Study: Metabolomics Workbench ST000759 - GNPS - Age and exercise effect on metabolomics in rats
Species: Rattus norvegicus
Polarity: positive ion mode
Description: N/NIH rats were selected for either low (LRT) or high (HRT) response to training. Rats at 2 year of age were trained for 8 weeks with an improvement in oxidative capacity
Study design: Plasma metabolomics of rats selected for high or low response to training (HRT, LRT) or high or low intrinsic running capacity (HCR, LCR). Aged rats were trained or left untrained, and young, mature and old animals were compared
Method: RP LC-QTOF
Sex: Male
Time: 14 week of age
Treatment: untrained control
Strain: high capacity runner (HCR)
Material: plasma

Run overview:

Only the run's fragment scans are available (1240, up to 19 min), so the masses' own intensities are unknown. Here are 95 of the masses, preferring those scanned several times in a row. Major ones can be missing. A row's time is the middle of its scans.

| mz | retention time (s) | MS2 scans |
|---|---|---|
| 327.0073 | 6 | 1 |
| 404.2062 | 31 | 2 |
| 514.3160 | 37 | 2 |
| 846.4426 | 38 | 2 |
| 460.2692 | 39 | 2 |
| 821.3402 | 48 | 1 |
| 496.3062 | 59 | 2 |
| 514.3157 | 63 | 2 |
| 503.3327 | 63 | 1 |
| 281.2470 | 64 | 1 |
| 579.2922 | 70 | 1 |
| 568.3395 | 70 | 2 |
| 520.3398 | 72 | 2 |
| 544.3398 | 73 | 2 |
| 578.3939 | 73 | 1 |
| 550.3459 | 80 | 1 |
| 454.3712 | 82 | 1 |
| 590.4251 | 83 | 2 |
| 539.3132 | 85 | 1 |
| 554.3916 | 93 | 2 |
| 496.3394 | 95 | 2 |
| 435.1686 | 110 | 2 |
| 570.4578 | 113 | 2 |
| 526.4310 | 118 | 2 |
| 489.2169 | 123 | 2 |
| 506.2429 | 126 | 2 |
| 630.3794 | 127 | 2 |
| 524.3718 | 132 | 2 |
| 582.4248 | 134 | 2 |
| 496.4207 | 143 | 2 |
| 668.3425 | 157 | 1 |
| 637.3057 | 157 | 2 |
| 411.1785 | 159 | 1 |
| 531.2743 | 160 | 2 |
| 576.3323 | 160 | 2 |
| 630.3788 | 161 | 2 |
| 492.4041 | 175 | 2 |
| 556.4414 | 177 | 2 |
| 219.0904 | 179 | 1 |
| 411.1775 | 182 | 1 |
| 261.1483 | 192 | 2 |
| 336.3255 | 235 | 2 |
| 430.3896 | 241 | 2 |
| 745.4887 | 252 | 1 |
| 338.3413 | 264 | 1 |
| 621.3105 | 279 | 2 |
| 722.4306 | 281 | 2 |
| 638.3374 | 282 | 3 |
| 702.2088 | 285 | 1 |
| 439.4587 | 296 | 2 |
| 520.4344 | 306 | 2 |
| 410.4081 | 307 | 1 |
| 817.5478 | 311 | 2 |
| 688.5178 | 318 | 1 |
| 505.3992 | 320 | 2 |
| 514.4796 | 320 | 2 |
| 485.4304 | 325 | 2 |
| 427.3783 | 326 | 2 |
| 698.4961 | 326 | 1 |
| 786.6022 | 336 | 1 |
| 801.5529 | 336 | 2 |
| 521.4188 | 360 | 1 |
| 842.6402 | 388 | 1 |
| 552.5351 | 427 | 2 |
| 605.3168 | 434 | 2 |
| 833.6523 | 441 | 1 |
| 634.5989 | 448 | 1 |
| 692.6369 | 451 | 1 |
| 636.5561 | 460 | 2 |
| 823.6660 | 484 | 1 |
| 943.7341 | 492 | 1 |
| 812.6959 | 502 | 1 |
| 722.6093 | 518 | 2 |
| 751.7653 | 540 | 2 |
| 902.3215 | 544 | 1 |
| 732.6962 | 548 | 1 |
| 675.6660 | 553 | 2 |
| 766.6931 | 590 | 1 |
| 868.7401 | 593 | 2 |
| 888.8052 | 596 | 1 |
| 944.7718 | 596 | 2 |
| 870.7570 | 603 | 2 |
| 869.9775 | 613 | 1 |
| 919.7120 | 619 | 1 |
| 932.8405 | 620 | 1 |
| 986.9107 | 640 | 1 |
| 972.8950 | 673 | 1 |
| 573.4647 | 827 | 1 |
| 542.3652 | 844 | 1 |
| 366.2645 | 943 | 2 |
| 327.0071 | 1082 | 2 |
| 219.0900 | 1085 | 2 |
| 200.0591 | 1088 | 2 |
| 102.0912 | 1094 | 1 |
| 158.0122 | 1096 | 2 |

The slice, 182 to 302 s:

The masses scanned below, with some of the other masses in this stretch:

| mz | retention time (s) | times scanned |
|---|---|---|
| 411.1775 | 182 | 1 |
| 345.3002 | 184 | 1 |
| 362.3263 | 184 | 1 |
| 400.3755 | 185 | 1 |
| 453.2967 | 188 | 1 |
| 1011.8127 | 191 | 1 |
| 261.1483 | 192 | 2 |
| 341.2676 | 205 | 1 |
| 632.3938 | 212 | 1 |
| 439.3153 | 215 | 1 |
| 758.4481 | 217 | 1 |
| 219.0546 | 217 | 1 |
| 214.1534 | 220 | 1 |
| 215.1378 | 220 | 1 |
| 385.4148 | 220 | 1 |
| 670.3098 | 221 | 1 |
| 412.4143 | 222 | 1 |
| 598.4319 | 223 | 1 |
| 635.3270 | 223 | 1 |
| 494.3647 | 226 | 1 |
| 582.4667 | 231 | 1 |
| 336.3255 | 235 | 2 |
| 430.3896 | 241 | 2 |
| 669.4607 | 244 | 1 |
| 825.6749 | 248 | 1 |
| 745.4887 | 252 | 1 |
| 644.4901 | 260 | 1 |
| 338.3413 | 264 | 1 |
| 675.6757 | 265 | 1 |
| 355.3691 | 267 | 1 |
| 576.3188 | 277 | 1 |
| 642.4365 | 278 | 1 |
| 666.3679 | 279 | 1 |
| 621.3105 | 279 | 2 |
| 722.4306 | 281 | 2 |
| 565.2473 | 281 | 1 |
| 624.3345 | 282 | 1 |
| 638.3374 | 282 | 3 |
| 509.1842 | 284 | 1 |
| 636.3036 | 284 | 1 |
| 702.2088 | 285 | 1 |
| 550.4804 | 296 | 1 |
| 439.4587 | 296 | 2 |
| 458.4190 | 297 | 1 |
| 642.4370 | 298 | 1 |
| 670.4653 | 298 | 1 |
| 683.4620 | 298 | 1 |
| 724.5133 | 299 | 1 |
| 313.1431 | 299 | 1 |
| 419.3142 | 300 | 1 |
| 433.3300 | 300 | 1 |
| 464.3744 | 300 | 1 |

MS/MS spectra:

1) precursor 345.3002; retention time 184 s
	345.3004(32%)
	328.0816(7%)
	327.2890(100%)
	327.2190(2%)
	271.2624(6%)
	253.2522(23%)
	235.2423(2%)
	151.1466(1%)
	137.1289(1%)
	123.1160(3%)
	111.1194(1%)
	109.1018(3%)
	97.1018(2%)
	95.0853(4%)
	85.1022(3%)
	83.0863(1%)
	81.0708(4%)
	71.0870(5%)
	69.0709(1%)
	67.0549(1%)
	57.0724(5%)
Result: Composition C20H41O4+; not identified further. Confidence 1.00. Likely class: Glycerolipids.
Annotated peaks:
  345.3004 C20H41O4+ (precursor)
  327.2890 C20H39O3+ (H2O lost)
  271.2624 C17H35O2+ (C3H6O2 lost)
  253.2522 C17H33O+ (C3H8O3 lost)
  95.0853 C7H11+

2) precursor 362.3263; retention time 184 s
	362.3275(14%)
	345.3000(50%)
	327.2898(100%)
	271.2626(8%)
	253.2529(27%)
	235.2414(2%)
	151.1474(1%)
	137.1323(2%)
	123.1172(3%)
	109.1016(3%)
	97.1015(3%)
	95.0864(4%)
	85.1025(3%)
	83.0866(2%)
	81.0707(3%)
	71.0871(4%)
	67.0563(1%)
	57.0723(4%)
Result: Probably MG 17:0, C20H40O4, as [M+NH4]+. Confidence 0.83.
Annotated peaks:
  362.3275 C20H44NO4+ (precursor)
  345.3000 C20H41O4+ (NH3 lost)
  327.2898 C20H39O3+ (H2O + NH3 lost)
  271.2626 C17H35O2+ (C3H9NO2 lost)
  253.2529 C17H33O+
  95.0864 C7H11+

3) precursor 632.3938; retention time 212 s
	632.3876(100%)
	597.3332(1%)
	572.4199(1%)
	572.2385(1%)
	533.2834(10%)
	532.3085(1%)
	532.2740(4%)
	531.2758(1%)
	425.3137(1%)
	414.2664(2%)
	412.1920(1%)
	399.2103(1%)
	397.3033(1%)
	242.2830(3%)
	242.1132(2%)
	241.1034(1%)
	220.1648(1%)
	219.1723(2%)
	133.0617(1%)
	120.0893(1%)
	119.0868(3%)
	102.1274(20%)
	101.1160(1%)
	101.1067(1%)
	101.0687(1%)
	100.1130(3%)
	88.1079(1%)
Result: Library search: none. No confident formula. Fragments with one fitting formula: 119.0868 C9H11+, 102.1274 C6H16N+, 100.1130 C6H14N+.

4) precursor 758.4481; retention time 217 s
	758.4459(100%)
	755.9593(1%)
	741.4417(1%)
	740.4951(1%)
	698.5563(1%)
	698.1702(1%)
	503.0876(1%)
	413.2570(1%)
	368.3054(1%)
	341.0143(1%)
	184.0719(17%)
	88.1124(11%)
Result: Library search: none. Formula candidates: C42H64NO11+, score 0.12. Fragments with one fitting formula: 88.1124 C5H14N+.

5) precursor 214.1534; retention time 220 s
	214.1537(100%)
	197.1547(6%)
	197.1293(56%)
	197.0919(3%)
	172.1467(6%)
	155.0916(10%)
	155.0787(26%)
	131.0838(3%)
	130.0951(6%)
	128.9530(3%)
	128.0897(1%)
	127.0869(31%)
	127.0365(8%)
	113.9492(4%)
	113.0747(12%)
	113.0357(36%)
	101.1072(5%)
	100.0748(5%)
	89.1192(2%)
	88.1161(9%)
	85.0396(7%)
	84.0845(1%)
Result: Tentative composition C10H20N3O2+. Confidence 0.74.
Annotated peaks:
  214.1537 C10H20N3O2+ (precursor)
  197.1293 C10H17N2O2+ (NH3 lost)
  127.0869 C6H11N2O+ (C4H9NO lost)
  113.0357 C4H5N2O2+ (C6H15N lost)
  101.1072 C5H13N2+ (C5H7NO2 lost)
  100.0748 C5H10NO+ (C5H10N2O lost)
  85.0396 C3H5N2O+ (C7H15NO lost)

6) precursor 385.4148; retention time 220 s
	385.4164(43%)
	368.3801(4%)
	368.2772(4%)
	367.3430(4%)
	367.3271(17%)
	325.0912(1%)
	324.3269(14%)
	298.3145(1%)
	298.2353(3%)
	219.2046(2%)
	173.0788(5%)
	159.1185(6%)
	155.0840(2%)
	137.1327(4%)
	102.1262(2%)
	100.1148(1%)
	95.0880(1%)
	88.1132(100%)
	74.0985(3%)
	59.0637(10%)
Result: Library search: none. Formula candidates: C24H53N2O+, score 0.08. Fragments with one fitting formula: 88.1132 C5H14N+.

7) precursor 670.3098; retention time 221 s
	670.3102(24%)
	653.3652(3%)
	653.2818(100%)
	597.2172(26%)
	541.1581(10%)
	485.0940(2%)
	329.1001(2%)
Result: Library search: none. Formula candidates: C32H48NO14+, score 0.48; C36H45N3NaO8+, score 0.09. Neutral losses: NH3 to 653.2818.

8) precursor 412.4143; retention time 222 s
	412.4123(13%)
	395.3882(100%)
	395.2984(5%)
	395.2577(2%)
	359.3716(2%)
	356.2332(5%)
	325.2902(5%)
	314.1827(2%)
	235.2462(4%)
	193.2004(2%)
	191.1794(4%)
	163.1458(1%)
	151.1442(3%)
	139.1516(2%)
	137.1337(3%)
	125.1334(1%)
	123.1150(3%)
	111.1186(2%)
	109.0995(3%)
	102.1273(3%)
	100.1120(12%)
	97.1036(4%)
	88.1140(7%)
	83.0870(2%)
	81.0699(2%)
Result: Tentative composition C26H54NO2+. This spectrum alone may not be enough to confirm it. Confidence 0.69.
Chance of each structure for C26H53NO2 [M+H]+:
  N-(1-hydroxyhexan-2-yl)icosanamide, CCCCCCCCCCCCCCCCCCCC(=O)NC(CO)CCCC (0.07)
  2-aminoethyl tetracosanoate, CCCCCCCCCCCCCCCCCCCCCCCC(=O)OCCN (0.03)
  CCCCCCCCCCCCCCCCCCCC(=O)NCCCCCCO (in silico) (0.03)
  none of these (0.87)
Annotated peaks:
  412.4123 C26H54NO2+ (precursor)
  395.3882 C26H51O2+ (NH3 lost)
  100.1120 C6H14N+

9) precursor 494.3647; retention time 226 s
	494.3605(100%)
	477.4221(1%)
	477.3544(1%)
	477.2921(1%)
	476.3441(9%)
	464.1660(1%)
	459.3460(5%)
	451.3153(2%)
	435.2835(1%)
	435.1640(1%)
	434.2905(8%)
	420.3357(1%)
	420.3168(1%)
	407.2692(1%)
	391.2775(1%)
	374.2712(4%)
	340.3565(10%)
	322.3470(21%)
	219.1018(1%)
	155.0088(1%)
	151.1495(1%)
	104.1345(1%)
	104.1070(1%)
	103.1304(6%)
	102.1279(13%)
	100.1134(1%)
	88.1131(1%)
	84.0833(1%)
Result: Probably LPE O-20:1, C25H52NO6P, as [M+H]+. Confidence 0.88.
Annotated peaks:
  494.3605 C25H53NO6P+ (precursor)
  451.3153 C23H48O6P+ (C2H5N lost)
  340.3565 C22H46NO+ (C3H7O5P lost)
  322.3470 C22H44N+ (C3H9O6P lost)
  219.1018 C13H15O3+
  102.1279 C6H16N+
  88.1131 C5H14N+

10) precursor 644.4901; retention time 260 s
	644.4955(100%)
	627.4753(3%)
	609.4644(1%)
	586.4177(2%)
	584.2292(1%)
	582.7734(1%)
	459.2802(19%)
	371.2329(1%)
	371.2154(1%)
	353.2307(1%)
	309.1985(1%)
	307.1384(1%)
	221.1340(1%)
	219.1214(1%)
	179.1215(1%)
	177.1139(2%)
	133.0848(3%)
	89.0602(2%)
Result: Tentatively CCCCCCCCCCCCOCCOCCOCCOCCOCCOCCOCCOCCOCCOCCO or a related isomer (C32H66O11, [M+NH4]+). Confidence 0.50. Likely class: Organooxygen compounds.
Chance of each structure for C32H66O11 [M+NH4]+:
  CCCCCCCCCCCCOCCOCCOCCOCCOCCOCCOCCOCCOCCOCCO (0.18)
  CCCCCCCCCCC(C)OCCOCCOCCOCCOCCOCCOCCOCCOCCOCCO (in silico) (0.03)
  none of these (0.79)
Annotated peaks:
  644.4955 C32H70NO11+ (precursor)
  586.4177 C28H60NO11+ (C4H10 lost)
  459.2802 C20H43O11+ (C12H27N lost)
  307.1384 C13H23O8+
  221.1340 C17H17+
  177.1139 C11H15NO+•
  133.0848 C6H13O3+
  89.0602 C4H9O2+

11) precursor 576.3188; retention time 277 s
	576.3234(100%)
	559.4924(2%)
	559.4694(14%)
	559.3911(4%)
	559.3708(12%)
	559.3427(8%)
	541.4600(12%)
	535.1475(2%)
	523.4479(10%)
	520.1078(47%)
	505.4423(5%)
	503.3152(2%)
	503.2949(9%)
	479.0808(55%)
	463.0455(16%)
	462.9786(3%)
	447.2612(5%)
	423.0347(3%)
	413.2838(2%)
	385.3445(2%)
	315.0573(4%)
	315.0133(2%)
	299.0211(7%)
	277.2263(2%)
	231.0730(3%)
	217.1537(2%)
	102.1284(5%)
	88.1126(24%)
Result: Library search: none. No confident formula. Fragments with one fitting formula: 102.1284 C6H16N+, 88.1126 C5H14N+.

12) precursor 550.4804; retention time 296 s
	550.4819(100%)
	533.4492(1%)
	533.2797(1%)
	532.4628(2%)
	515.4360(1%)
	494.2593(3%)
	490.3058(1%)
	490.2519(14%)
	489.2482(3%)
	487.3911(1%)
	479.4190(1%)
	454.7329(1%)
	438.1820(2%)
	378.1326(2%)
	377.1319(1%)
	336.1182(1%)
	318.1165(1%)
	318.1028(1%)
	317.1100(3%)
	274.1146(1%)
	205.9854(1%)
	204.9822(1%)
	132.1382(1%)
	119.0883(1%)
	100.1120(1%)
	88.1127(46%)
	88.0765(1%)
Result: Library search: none. Formula candidates: C34H64NO4+, score 0.12. Fragments with one fitting formula: 88.1127 C5H14N+.

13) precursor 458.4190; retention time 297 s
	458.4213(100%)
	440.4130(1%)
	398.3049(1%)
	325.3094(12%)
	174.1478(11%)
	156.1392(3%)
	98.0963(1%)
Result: Ion C27H56NO4+, likely [M+H]+ of C27H55NO4; structure open. Confidence 0.85. Likely class: Fatty Acyls. A better scan would help confirm this.
Annotated peaks:
  458.4213 C27H56NO4+ (precursor)
  440.4130 C27H54NO3+ (H2O lost)
  325.3094 C21H41O2+ (C6H15NO2 lost)
  174.1478 C9H20NO2+
  156.1392 C9H18NO+
  98.0963 C6H12N+

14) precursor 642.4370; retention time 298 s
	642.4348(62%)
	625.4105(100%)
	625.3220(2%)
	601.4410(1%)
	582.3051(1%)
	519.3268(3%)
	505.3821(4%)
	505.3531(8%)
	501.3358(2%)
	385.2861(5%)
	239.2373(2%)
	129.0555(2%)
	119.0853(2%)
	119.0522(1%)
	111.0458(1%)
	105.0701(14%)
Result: Tentative composition C38H60NO7+. Confidence 0.51.
Chance of each structure for C38H56O7 [M+NH4]+:
  CCCCCCCCCCCCCCCC(=O)OCC(O)C1OC(c2ccc(C)cc2)OC2COC(c3ccc(C)cc3)OC21 (in silico) (0.10)
  none of these (0.90)
Annotated peaks:
  642.4348 C38H60NO7+ (precursor)
  625.4105 C38H57O7+ (NH3 lost)
  505.3531 C30H49O6+ (C8H11NO lost)
  105.0701 C8H9+

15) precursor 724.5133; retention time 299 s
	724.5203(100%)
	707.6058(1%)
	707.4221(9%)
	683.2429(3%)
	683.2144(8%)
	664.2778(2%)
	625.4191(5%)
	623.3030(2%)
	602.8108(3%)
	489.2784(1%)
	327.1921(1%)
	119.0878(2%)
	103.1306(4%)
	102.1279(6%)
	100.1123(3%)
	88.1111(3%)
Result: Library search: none. No confident formula. Fragments with one fitting formula: 102.1279 C6H16N+, 100.1123 C6H14N+, 88.1111 C5H14N+.

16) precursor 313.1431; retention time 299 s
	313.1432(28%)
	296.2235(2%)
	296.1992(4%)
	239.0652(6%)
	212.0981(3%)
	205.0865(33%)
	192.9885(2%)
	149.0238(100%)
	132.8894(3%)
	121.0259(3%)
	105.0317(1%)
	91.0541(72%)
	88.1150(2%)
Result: Likely Benzyl butyl phthalate, CCCCOC(=O)c1ccccc1C(=O)OCc1ccccc1 or a close isomer (C19H20O4, [M+H]+). Confidence 0.81. Likely class: Benzene and substituted derivatives.
Chance of each structure for C19H20O4 [M+H]+:
  Benzyl butyl phthalate, CCCCOC(=O)c1ccccc1C(=O)OCc1ccccc1 (0.45)
  none of these (0.55)
Annotated peaks:
  313.1432 C19H21O4+ (precursor)
  205.0865 C12H13O3+ (C7H8O lost)
  149.0238 C8H5O3+ (C11H16O lost)
  91.0541 C7H7+

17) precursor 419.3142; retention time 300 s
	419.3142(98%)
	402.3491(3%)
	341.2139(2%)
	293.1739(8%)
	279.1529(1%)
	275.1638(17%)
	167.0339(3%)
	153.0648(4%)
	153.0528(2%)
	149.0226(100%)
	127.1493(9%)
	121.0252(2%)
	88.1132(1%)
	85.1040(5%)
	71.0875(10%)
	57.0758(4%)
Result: Tentatively Diisononyl phthalate, CC(C)CCCCCCOC(=O)c1ccccc1C(=O)OCCCCCCC(C)C or a related isomer (C26H42O4, [M+H]+). Confidence 0.59. Likely class: Benzene and substituted derivatives.
Annotated peaks:
  419.3142 C26H43O4+ (precursor)
  293.1739 C17H25O4+ (C9H18 lost)
  275.1638 C17H23O3+ (C9H20O lost)
  149.0226 C8H5O3+
  127.1493 C9H19+

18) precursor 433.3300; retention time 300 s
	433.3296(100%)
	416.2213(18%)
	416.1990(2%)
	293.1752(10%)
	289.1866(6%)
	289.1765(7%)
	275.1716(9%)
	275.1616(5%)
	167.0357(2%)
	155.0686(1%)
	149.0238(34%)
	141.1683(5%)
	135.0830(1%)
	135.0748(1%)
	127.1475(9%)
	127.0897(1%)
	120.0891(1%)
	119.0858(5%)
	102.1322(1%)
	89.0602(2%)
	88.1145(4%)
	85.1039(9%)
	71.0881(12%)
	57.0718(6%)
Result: Composition C27H45O4+; not identified further. A better scan would help confirm this.

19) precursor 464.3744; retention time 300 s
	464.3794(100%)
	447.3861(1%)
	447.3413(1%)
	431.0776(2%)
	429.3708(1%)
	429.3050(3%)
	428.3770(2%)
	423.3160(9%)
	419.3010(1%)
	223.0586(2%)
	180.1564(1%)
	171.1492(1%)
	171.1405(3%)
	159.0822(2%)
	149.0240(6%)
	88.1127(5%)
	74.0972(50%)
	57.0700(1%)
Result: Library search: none. Formula candidates: C28H50NO4+, score 0.51. If right, neutral C28H49NO4, [M+H]+. Assuming C28H50NO4+: peaks explained: 149.0240 C8H5O3+, 88.1127 C5H14N+, 74.0972 C4H12N+.

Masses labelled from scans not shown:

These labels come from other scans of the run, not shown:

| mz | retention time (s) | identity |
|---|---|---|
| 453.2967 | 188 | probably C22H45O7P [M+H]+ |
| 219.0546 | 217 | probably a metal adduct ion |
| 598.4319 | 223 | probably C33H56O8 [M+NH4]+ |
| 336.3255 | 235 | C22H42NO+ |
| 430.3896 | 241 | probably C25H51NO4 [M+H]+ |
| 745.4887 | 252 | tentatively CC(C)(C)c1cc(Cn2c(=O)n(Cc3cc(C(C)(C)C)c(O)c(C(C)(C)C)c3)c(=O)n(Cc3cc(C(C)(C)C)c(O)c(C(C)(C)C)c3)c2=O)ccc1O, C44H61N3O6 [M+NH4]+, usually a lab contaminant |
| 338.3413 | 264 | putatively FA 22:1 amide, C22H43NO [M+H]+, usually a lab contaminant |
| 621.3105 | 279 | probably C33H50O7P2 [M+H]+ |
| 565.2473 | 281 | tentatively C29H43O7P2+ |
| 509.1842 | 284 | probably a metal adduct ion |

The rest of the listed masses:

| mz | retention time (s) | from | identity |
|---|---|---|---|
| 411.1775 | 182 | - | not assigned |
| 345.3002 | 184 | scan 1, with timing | probably [M+H]+ of the molecule that gives 362.3263 (likely MG 17:0) |
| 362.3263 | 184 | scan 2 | likely MG 17:0, C20H40O4 [M+NH4]+ |
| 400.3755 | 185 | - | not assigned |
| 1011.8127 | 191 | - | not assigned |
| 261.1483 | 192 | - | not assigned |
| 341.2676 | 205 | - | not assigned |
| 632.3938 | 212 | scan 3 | not assigned |
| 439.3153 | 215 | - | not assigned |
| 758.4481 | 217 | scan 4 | not assigned |
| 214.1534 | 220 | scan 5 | tentatively C10H20N3O2+ |
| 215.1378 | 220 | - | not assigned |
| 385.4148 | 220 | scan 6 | not assigned |
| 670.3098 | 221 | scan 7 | not assigned |
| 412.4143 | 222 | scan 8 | tentatively C26H54NO2+ |
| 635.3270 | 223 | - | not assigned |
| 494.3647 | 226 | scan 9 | likely LPE O-20:1, C25H52NO6P [M+H]+ |
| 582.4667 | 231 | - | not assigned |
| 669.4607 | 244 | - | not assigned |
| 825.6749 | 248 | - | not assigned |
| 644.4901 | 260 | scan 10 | tentatively CCCCCCCCCCCCOCCOCCOCCOCCOCCOCCOCCOCCOCCOCCO or an isomer, C32H66O11 [M+NH4]+, usually a lab contaminant |
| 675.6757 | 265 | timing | probably [2M+H]+ of the molecule that gives 338.3413 (putatively FA 22:1 amide), usually a lab contaminant |
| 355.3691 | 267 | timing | probably [M+NH4]+ of the molecule that gives 338.3413 (putatively FA 22:1 amide), usually a lab contaminant |
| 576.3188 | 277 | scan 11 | not assigned |
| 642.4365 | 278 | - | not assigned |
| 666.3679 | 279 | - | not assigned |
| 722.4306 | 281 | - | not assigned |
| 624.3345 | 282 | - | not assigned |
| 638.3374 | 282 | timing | probably [M+NH4]+ of the molecule that gives 621.3105 (C33H50O7P2) |
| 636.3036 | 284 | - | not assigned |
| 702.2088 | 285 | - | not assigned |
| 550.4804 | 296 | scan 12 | not assigned |
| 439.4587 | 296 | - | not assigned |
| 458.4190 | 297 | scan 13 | probably C27H55NO4 [M+H]+ |
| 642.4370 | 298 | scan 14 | tentatively C38H60NO7+ |
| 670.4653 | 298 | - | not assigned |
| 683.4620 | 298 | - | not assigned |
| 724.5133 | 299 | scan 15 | not assigned |
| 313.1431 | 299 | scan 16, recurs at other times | likely Benzyl butyl phthalate or an isomer, C19H20O4 [M+H]+, usually a lab contaminant (perhaps background, or a peak's tail) |
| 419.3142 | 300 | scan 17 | tentatively Diisononyl phthalate or an isomer, C26H42O4 [M+H]+, usually a lab contaminant |
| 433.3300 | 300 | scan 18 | probably C27H45O4+ |
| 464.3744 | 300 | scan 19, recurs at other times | not assigned (perhaps background, or a peak's tail) |

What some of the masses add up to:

- At 184 s, 2 masses probably come from one molecule, likely MG 17:0 (C20H40O4): 362.3263 [M+NH4]+ and 345.3002 [M+H]+.
- At 264 s, 3 masses probably come from one molecule, putatively FA 22:1 amide (C22H43NO), usually a lab contaminant: 338.3413 [M+H]+, 355.3691 [M+NH4]+ and 675.6757 [2M+H]+.
- At 279 s, 2 masses probably come from one molecule, C33H50O7P2: 621.3105 [M+H]+ and 638.3374 [M+NH4]+.